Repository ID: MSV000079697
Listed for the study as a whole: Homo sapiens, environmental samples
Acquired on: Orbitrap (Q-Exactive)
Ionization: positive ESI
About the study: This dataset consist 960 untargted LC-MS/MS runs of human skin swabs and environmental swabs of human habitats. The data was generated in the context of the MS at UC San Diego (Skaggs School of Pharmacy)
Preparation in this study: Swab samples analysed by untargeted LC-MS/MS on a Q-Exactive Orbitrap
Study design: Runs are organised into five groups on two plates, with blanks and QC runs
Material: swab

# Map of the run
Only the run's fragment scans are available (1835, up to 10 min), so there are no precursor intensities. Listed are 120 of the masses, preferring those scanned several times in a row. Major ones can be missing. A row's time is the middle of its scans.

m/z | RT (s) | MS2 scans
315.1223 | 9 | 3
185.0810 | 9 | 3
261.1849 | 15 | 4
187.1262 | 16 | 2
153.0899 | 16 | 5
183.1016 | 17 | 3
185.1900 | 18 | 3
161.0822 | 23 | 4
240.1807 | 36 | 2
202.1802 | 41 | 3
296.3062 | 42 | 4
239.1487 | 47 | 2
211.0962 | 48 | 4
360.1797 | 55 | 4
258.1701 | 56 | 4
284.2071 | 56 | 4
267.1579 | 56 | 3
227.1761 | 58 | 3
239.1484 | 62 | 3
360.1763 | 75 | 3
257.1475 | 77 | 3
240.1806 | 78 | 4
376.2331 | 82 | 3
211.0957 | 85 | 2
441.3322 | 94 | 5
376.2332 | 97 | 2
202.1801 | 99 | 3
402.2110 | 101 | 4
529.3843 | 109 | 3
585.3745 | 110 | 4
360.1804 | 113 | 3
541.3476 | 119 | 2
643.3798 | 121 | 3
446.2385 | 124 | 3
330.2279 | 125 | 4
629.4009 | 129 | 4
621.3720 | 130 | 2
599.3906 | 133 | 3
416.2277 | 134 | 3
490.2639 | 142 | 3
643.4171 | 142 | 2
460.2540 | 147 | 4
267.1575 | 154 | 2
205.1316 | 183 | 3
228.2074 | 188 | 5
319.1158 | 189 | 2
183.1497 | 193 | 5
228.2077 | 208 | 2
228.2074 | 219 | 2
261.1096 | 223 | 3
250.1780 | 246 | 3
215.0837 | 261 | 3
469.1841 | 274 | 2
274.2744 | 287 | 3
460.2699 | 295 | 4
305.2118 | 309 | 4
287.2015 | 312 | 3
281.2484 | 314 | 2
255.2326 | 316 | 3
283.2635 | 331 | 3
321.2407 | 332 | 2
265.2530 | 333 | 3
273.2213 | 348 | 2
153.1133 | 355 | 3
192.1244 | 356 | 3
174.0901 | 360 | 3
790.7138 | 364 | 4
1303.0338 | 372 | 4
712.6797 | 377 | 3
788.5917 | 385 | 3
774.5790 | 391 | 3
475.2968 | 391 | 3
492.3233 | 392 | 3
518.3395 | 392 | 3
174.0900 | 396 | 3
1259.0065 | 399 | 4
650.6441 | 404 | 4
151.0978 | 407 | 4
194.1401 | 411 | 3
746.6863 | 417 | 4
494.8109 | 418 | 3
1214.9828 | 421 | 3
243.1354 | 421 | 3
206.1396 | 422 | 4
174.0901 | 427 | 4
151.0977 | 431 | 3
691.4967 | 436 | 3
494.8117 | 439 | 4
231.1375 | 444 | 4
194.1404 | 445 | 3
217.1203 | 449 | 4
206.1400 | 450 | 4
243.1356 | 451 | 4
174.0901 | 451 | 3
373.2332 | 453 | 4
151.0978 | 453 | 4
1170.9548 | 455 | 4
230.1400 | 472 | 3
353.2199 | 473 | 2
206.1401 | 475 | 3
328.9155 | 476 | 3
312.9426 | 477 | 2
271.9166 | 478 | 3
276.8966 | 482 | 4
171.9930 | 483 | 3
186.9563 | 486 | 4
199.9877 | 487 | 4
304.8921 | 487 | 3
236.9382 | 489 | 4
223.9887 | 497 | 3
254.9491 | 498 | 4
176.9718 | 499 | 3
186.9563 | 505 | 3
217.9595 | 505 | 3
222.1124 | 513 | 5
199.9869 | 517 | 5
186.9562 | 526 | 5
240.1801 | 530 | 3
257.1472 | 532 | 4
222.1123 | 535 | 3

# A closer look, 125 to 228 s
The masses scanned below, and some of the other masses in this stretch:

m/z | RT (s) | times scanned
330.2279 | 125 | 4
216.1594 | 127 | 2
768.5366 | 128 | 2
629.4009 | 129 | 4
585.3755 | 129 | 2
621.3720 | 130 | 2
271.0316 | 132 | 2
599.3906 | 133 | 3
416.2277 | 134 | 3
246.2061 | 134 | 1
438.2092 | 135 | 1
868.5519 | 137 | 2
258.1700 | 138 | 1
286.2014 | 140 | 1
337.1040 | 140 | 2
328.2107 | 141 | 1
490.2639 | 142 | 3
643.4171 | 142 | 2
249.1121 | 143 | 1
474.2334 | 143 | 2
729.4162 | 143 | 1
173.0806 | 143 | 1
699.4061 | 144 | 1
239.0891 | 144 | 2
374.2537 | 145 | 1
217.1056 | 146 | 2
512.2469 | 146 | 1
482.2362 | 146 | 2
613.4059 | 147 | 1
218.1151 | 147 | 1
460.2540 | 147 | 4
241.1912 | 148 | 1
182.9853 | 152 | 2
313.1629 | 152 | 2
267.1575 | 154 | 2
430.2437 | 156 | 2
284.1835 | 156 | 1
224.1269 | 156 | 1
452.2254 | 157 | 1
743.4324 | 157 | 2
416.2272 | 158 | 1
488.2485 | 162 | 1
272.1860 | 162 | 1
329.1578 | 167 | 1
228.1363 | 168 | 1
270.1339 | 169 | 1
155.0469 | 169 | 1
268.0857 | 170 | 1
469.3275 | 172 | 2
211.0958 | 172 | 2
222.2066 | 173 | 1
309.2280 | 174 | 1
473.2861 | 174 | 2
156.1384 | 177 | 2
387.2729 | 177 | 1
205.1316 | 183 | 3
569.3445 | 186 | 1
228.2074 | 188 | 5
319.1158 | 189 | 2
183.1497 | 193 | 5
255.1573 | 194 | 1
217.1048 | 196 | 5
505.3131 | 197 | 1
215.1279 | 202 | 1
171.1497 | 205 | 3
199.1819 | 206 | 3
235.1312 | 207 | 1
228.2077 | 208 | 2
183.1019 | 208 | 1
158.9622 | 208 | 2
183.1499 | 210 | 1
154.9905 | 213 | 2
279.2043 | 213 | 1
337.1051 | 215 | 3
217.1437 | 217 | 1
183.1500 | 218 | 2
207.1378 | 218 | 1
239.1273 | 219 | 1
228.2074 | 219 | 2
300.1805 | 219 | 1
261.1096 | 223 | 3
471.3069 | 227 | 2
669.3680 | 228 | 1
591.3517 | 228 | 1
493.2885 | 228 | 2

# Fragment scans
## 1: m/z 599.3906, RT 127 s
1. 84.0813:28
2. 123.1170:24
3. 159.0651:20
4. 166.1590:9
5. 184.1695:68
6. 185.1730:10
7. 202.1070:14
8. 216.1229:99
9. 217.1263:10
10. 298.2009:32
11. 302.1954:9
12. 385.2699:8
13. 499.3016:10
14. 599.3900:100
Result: Ion formula probably C31H55N2O9+.
Peak assignments: 599.3900 C31H55N2O9+ precursor | 499.3016 C25H43N2O8+ (C6H12O lost) | 385.2699 C20H37N2O5+ | 302.1954 C15H28NO5+ | 298.2009 C16H28NO4+ | 216.1229 C10H18NO4+ | 202.1070 C9H16NO4+ | 184.1695 C11H22NO+ | 166.1590 C11H20N+ | 159.0651 C7H11O4+ | 123.1170 C9H15+ | 84.0813 C5H10N+

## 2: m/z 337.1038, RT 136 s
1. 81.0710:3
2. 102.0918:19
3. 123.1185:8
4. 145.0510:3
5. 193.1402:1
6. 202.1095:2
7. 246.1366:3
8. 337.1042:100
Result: Composition C18H18NaO5+; not identified further. Another ion of the same compound would help confirm this.

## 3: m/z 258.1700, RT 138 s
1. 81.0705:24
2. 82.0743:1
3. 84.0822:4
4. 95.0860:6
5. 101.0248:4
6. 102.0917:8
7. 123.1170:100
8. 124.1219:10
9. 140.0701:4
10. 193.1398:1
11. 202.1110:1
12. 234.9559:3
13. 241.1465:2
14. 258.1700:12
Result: Likely formula C13H20O4 ([M+NH4]+, ion C13H24NO4+).
Peak assignments: 258.1700 C13H24NO4+ precursor | 123.1170 C9H15+ (C4H9NO4 lost) | 95.0860 C7H11+ (C6H13NO4 lost) | 81.0705 C6H9+ (C7H15NO4 lost)

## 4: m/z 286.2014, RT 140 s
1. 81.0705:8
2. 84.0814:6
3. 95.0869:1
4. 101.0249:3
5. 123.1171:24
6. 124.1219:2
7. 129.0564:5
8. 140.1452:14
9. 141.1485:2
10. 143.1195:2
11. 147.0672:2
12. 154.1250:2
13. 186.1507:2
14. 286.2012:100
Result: Composition C15H28NO4+; not identified further. A better scan would help confirm this.
Peak assignments: 286.2012 C15H28NO4+ precursor | 186.1507 C10H20NO2+ (C5H8O2 lost) | 123.1171 C9H15+ (C6H13NO4 lost) | 84.0814 C5H10N+ | 81.0705 C6H9+

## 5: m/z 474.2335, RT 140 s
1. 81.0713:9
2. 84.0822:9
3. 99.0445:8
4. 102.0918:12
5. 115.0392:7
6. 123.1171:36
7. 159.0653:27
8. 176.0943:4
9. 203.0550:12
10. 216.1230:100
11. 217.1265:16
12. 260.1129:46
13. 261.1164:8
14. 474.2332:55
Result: Ion formula probably C22H36NO10+.
Peak assignments: 474.2332 C22H36NO10+ precursor | 260.1129 C11H18NO6+ | 216.1230 C10H18NO4+ | 203.0550 C8H11O6+ | 159.0653 C7H11O4+ | 123.1171 C9H15+ | 115.0392 C5H7O3+ | 102.0918 C5H12NO+ | 99.0445 C5H7O2+ | 84.0822 C5H10N+ | 81.0713 C6H9+

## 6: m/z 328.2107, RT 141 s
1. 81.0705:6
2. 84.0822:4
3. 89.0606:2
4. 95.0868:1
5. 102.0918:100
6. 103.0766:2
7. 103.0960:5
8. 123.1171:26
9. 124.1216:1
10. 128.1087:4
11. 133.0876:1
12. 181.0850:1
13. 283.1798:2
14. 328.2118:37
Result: Ranked ion formulas (unconfirmed): C17H30NO5+, score 0.33. Low-mass fragments fit 123.1171 C9H15+, 81.0705 C6H9+.

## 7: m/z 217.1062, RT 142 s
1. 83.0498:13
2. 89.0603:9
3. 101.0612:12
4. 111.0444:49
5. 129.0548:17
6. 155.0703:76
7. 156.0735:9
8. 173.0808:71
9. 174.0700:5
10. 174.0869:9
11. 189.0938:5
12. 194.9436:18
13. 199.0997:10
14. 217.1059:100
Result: Ranked ion formulas (unconfirmed): C10H17O5+, score 0.39. Low-mass fragments fit 89.0603 C4H9O2+.

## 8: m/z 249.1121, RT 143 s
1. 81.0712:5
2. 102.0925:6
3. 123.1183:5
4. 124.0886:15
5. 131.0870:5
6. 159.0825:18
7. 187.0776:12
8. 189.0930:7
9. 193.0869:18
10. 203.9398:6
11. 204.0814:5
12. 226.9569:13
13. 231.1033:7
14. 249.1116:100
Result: Losses from the precursor: H2O to 231.1033. Low-mass fragments fit 131.0870 C10H11+, 123.1183 C9H15+, 102.0925 C5H12NO+, 81.0712 C6H9+.

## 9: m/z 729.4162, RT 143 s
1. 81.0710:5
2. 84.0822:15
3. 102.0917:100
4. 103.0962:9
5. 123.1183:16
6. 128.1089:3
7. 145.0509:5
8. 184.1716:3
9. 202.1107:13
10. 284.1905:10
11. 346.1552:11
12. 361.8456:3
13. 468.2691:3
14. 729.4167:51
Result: Low-mass fragments fit 123.1183 C9H15+, 81.0710 C6H9+.

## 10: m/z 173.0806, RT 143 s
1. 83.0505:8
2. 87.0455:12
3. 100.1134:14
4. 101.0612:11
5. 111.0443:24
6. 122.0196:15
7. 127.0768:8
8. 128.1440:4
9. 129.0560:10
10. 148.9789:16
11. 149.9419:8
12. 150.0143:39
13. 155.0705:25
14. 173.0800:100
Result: Composition C8H13O4+; not identified further. May be an in-source fragment.

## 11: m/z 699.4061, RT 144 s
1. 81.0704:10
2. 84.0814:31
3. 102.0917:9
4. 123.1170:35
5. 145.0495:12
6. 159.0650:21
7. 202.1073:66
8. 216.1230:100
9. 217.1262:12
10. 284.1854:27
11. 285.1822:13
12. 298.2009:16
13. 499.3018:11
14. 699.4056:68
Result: Low-mass fragments fit 123.1170 C9H15+, 84.0814 C5H10N+, 81.0704 C6H9+. Commonly read as 84.0814 (lysine or pipecolate immonium), though other structures fit.

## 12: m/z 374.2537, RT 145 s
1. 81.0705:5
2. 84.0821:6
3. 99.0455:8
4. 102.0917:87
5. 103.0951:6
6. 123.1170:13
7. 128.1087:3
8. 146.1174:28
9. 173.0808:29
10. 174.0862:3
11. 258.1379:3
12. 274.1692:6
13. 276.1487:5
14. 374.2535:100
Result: Likely formula C19H35NO6 ([M+H]+, ion C19H36NO6+).
Candidates for C19H35NO6 [M+H]+, with the chance of each: CCOC(=O)CCC(=O)OCCOCCN1C(C)(C)CC(O)CC1(C)C (in silico), p=9% | CCOC(=O)CCC(=O)OC(C)C1C(O)CC(C)(C)N(CCO)C1(C)C, p=4% | not listed, p=87%
Peak assignments: 374.2535 C19H36NO6+ precursor | 173.0808 C8H13O4+ | 146.1174 C7H16NO2+ | 123.1170 C9H15+ | 102.0917 C5H12NO+ | 99.0455 C5H7O2+ | 84.0821 C5H10N+ | 81.0705 C6H9+

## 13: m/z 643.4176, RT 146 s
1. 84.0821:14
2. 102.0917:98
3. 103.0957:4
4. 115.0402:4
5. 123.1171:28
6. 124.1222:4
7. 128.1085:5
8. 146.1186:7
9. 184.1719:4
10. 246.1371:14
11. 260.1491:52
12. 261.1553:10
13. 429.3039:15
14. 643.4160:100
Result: Low-mass fragments fit 146.1186 C7H16NO2+, 123.1171 C9H15+, 84.0821 C5H10N+.

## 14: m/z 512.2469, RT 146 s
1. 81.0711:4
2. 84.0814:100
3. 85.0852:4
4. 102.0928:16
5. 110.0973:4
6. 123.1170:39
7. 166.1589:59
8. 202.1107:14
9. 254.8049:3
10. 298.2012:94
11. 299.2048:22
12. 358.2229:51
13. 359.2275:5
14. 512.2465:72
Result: Ion formula probably C23H39NNaO10+. Another ion of the same compound would help confirm this.
Peak assignments: 512.2465 C23H39NNaO10+ precursor | 166.1589 C11H20N+ | 123.1170 C9H15+ | 102.0928 C5H12NO+ | 84.0814 C5H10N+ | 81.0711 C6H9+

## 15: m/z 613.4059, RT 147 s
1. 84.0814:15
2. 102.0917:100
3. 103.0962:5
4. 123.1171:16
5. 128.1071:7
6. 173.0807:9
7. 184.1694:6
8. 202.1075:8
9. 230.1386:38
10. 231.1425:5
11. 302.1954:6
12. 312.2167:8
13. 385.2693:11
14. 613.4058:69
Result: Likely formula C32H56N2O9 ([M+H]+, ion C32H57N2O9+). Class: Carboxylic acids and derivatives.
Candidates for C32H56N2O9 [M+H]+, with the chance of each: CCOC(=O)CCC(=O)OCCN1C(C)(C)CC(OC(=O)CCC(=O)OC2CC(C)(C)N(CCO)C(C)(C)C2)CC1(C)C (in silico), p=16% | not listed, p=84%
Peak assignments: 613.4058 C32H57N2O9+ precursor | 385.2693 C20H37N2O5+ | 312.2167 C17H30NO4+ | 302.1954 C15H28NO5+ | 230.1386 C11H20NO4+ | 202.1075 C9H16NO4+ | 184.1694 C11H22NO+ | 173.0807 C8H13O4+ | 128.1071 C7H14NO+ | 123.1171 C9H15+ | 102.0917 C5H12NO+ | 84.0814 C5H10N+

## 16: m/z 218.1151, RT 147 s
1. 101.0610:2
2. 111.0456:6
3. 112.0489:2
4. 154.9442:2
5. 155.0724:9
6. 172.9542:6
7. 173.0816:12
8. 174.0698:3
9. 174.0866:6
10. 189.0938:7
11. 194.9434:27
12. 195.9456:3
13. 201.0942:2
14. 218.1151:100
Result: Ion formula probably C11H17NNaO2+. A better scan would help confirm this.

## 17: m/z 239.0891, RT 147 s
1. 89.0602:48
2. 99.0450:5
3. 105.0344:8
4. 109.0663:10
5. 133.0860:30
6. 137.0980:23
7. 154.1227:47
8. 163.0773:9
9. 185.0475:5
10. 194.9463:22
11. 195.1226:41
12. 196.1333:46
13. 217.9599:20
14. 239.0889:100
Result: Ion formula probably C10H16NaO5+. A better scan would help confirm this. Some main peaks are unassigned, so the spectrum may be mixed.

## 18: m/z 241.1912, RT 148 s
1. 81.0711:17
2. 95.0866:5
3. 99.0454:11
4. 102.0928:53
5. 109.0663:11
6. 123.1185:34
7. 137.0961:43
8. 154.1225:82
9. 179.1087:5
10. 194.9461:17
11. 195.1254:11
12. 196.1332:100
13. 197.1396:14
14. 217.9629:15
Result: Ion formula probably C13H25N2O2+.
Peak assignments: 196.1332 C11H18NO2+ (C2H7N lost) | 195.1254 C11H17NO2+• | 154.1225 C9H16NO+ (C4H9NO lost) | 137.0961 C9H13O+ (C4H12N2O lost) | 109.0663 C7H9O+ (C6H16N2O lost) | 99.0454 C5H7O2+ (C8H18N2 lost) | 95.0866 C7H11+ (C6H14N2O2 lost) | 81.0711 C6H9+ (C7H16N2O2 lost)

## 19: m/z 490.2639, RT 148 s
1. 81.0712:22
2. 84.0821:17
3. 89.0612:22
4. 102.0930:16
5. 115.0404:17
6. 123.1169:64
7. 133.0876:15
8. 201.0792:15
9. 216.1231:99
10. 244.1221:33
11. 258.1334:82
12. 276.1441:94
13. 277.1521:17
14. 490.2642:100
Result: Ion formula probably C23H40NO10+. A better scan would help confirm this.
Peak assignments: 490.2642 C23H40NO10+ precursor | 276.1441 C12H22NO6+ | 258.1334 C12H20NO5+ | 216.1231 C10H18NO4+ | 201.0792 C12H11NO2+• | 123.1169 C9H15+ | 115.0404 C5H7O3+ | 84.0821 C5H10N+ | 81.0712 C6H9+

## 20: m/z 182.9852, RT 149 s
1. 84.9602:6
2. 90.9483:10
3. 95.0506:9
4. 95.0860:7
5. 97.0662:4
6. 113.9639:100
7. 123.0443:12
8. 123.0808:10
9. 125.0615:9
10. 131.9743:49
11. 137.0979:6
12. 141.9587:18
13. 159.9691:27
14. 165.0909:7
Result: Likely iron adduct ion: FeC5H7N2O2+. A better scan would help confirm this.

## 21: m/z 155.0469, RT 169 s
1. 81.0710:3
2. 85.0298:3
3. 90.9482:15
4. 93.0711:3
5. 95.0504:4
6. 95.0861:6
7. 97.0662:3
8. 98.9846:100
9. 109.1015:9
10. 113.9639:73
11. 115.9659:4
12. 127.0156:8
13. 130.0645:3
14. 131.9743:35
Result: Ion formula probably C4H12O4P+. May be an in-source fragment. Some main peaks are unassigned, so the spectrum may be mixed.

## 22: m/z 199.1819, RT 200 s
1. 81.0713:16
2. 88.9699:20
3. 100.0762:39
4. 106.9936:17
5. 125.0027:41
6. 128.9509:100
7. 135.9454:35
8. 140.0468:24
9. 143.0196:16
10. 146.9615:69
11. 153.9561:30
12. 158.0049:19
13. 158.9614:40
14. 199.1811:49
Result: Ion formula probably C11H23N2O+. The call may need more than this one scan. Some main peaks are unassigned, so the spectrum may be mixed.

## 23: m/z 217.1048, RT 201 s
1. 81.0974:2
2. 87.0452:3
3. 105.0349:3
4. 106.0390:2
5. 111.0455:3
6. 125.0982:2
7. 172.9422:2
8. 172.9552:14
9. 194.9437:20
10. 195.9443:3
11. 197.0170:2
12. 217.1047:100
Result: Unassigned.

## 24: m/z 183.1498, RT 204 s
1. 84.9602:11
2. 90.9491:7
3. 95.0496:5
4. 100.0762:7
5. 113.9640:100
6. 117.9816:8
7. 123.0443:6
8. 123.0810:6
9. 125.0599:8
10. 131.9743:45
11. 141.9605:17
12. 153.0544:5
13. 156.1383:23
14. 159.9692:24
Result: Ion formula probably C10H19N2O+. A better scan would help confirm this. Some main peaks are unassigned, so the spectrum may be mixed.

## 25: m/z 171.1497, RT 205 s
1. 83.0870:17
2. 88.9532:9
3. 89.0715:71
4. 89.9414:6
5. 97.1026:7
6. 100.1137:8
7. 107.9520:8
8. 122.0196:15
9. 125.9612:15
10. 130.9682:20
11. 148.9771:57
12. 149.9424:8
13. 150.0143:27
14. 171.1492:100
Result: Ion formula probably C9H19N2O+.

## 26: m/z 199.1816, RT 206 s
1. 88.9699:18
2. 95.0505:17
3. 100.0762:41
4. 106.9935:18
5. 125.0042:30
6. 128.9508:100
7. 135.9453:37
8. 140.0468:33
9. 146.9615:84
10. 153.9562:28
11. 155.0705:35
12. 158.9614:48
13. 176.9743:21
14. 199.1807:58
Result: Ion formula probably C11H23N2O+. The call may need more than this one scan. Some main peaks are unassigned, so the spectrum may be mixed.

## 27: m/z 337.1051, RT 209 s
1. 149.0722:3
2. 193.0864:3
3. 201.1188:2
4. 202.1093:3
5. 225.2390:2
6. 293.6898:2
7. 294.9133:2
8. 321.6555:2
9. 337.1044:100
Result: Ion formula probably C18H18NaO5+. A better scan would help confirm this.

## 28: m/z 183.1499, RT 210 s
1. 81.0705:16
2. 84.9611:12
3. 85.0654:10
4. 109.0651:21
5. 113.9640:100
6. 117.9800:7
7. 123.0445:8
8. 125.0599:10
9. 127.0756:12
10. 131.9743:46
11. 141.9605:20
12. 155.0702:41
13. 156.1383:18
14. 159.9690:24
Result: Ion formula probably C10H19N2O+. A better scan would help confirm this. Some main peaks are unassigned, so the spectrum may be mixed.

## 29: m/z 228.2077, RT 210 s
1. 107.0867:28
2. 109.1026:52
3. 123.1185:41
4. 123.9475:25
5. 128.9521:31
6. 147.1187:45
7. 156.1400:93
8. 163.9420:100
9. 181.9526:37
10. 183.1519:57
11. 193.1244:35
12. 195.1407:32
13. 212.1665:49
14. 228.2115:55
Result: Ion formula probably C12H26N3O+. The call may need more than this one scan.

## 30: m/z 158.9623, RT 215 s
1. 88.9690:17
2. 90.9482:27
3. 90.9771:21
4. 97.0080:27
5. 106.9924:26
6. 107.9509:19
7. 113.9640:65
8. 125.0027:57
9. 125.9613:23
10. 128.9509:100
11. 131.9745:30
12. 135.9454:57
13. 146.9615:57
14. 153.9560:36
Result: Reads as salt cluster ion.

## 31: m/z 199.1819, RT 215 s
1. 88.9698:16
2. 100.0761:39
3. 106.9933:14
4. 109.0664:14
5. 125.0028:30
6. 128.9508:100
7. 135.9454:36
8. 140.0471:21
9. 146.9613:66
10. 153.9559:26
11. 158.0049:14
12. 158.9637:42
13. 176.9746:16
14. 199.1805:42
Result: Ion formula probably C11H23N2O+. The call may need more than this one scan. Some main peaks are unassigned, so the spectrum may be mixed.

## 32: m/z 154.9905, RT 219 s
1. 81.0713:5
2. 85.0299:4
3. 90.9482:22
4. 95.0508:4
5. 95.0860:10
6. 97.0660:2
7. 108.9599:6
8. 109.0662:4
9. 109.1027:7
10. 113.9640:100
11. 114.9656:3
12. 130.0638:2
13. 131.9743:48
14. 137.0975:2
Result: Likely iron adduct ion: FeC4H7N2O+.

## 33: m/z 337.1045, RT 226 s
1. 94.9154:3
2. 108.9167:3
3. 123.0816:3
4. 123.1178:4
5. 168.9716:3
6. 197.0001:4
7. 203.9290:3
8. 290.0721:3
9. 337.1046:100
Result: Composition C18H18NaO5+; not identified further. Another ion of the same compound would help confirm this.

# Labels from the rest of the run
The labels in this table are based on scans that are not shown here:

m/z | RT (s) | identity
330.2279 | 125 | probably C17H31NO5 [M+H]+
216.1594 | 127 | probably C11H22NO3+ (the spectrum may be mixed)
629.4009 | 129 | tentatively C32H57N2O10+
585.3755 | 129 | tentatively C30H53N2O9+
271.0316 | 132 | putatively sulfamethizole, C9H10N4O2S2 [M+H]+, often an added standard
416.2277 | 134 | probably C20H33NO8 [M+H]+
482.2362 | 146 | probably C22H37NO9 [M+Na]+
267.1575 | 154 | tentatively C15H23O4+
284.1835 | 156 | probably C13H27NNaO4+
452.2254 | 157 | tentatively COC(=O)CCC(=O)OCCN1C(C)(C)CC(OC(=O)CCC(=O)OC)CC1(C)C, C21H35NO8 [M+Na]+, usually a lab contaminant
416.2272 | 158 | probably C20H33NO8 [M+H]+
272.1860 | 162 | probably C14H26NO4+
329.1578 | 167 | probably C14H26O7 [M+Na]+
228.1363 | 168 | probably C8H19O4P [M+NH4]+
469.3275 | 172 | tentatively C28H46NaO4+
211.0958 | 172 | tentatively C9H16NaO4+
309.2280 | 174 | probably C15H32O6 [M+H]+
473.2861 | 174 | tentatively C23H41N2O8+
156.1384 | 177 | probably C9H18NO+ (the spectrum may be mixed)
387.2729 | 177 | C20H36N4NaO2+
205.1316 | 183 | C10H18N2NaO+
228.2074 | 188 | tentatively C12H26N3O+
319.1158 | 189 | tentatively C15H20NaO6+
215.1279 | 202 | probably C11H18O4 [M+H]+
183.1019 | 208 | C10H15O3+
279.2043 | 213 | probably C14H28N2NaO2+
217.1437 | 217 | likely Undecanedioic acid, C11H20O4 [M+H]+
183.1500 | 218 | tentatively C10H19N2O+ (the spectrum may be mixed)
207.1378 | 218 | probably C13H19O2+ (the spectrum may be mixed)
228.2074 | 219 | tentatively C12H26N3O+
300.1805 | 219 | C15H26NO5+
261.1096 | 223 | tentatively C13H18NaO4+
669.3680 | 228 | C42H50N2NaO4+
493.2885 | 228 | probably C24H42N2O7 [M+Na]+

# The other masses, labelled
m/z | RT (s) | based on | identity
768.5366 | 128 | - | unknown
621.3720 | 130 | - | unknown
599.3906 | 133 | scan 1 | tentatively C31H55N2O9+
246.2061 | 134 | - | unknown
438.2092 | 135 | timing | probably [M+Na]+ of the molecule that gives 416.2277 (C20H33NO8)
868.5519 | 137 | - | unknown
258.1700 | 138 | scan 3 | probably C13H20O4 [M+NH4]+
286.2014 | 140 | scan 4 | probably C15H28NO4+
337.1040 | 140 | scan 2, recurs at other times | probably C18H18NaO5+ (perhaps background, or a peak's tail)
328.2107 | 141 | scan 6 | unknown
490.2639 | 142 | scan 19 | tentatively C23H40NO10+
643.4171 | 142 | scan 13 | unknown
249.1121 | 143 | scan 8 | unknown
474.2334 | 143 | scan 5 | tentatively C22H36NO10+
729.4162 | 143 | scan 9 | unknown
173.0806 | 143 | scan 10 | probably C8H13O4+
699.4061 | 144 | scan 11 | unknown
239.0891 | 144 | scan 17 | tentatively C10H16NaO5+ (the spectrum may be mixed)
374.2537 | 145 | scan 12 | probably C19H35NO6 [M+H]+
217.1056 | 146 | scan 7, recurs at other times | unknown (perhaps background, or a peak's tail)
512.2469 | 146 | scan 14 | tentatively C23H39NNaO10+
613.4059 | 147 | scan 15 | probably C32H56N2O9 [M+H]+
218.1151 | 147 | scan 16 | tentatively C11H17NNaO2+
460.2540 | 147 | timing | probably [M+H]+ of the molecule that gives 482.2362 (C22H37NO9)
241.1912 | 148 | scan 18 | tentatively C13H25N2O2+
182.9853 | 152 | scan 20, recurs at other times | probably an iron adduct ion (perhaps background, or a peak's tail)
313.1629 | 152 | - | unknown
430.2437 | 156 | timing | probably [M+H]+ of the molecule that gives 452.2254 (C21H35NO8), usually a lab contaminant
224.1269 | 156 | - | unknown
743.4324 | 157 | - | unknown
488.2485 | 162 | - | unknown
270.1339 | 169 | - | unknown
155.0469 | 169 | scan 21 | tentatively C4H12O4P+ (the spectrum may be mixed)
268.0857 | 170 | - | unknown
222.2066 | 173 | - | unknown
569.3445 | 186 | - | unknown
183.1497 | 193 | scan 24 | tentatively C10H19N2O+ (the spectrum may be mixed)
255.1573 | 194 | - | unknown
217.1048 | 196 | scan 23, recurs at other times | unknown (perhaps background, or a peak's tail)
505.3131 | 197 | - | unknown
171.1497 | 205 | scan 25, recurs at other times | tentatively C9H19N2O+ (perhaps background, or a peak's tail)
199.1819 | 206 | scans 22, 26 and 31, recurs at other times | tentatively C11H23N2O+ (the spectrum may be mixed) (perhaps background, or a peak's tail)
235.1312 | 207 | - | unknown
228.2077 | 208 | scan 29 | tentatively C12H26N3O+
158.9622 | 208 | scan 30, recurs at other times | probably a salt cluster ion (perhaps background, or a peak's tail)
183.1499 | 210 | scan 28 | tentatively C10H19N2O+ (the spectrum may be mixed)
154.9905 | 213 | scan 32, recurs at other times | probably an iron adduct ion (perhaps background, or a peak's tail)
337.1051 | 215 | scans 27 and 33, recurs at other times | tentatively C18H18NaO5+ (perhaps background, or a peak's tail)
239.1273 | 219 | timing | probably [M+Na]+ of the molecule that gives 217.1437 (likely Undecanedioic acid)
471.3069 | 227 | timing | probably [M+H]+ of the molecule that gives 493.2885 (C24H42N2O7)
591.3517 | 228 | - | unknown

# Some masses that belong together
- At 134 s, 2 masses probably come from one molecule, C20H33NO8: 416.2277 [M+H]+ and 438.2092 [M+Na]+.
- At 146 s, 2 masses probably come from one molecule, C22H37NO9: 482.2362 [M+Na]+ and 460.2540 [M+H]+.
- At 157 s, 2 masses probably come from one molecule, tentatively COC(=O)CCC(=O)OCCN1C(C)(C)CC(OC(=O)CCC(=O)OC)CC1(C)C (C21H35NO8), usually a lab contaminant: 452.2254 [M+Na]+ and 430.2437 [M+H]+.
- At 217 s, 2 masses probably come from one molecule, likely Undecanedioic acid (C11H20O4): 217.1437 [M+H]+ and 239.1273 [M+Na]+.
- At 228 s, 2 masses probably come from one molecule, C24H42N2O7: 493.2885 [M+Na]+ and 471.3069 [M+H]+.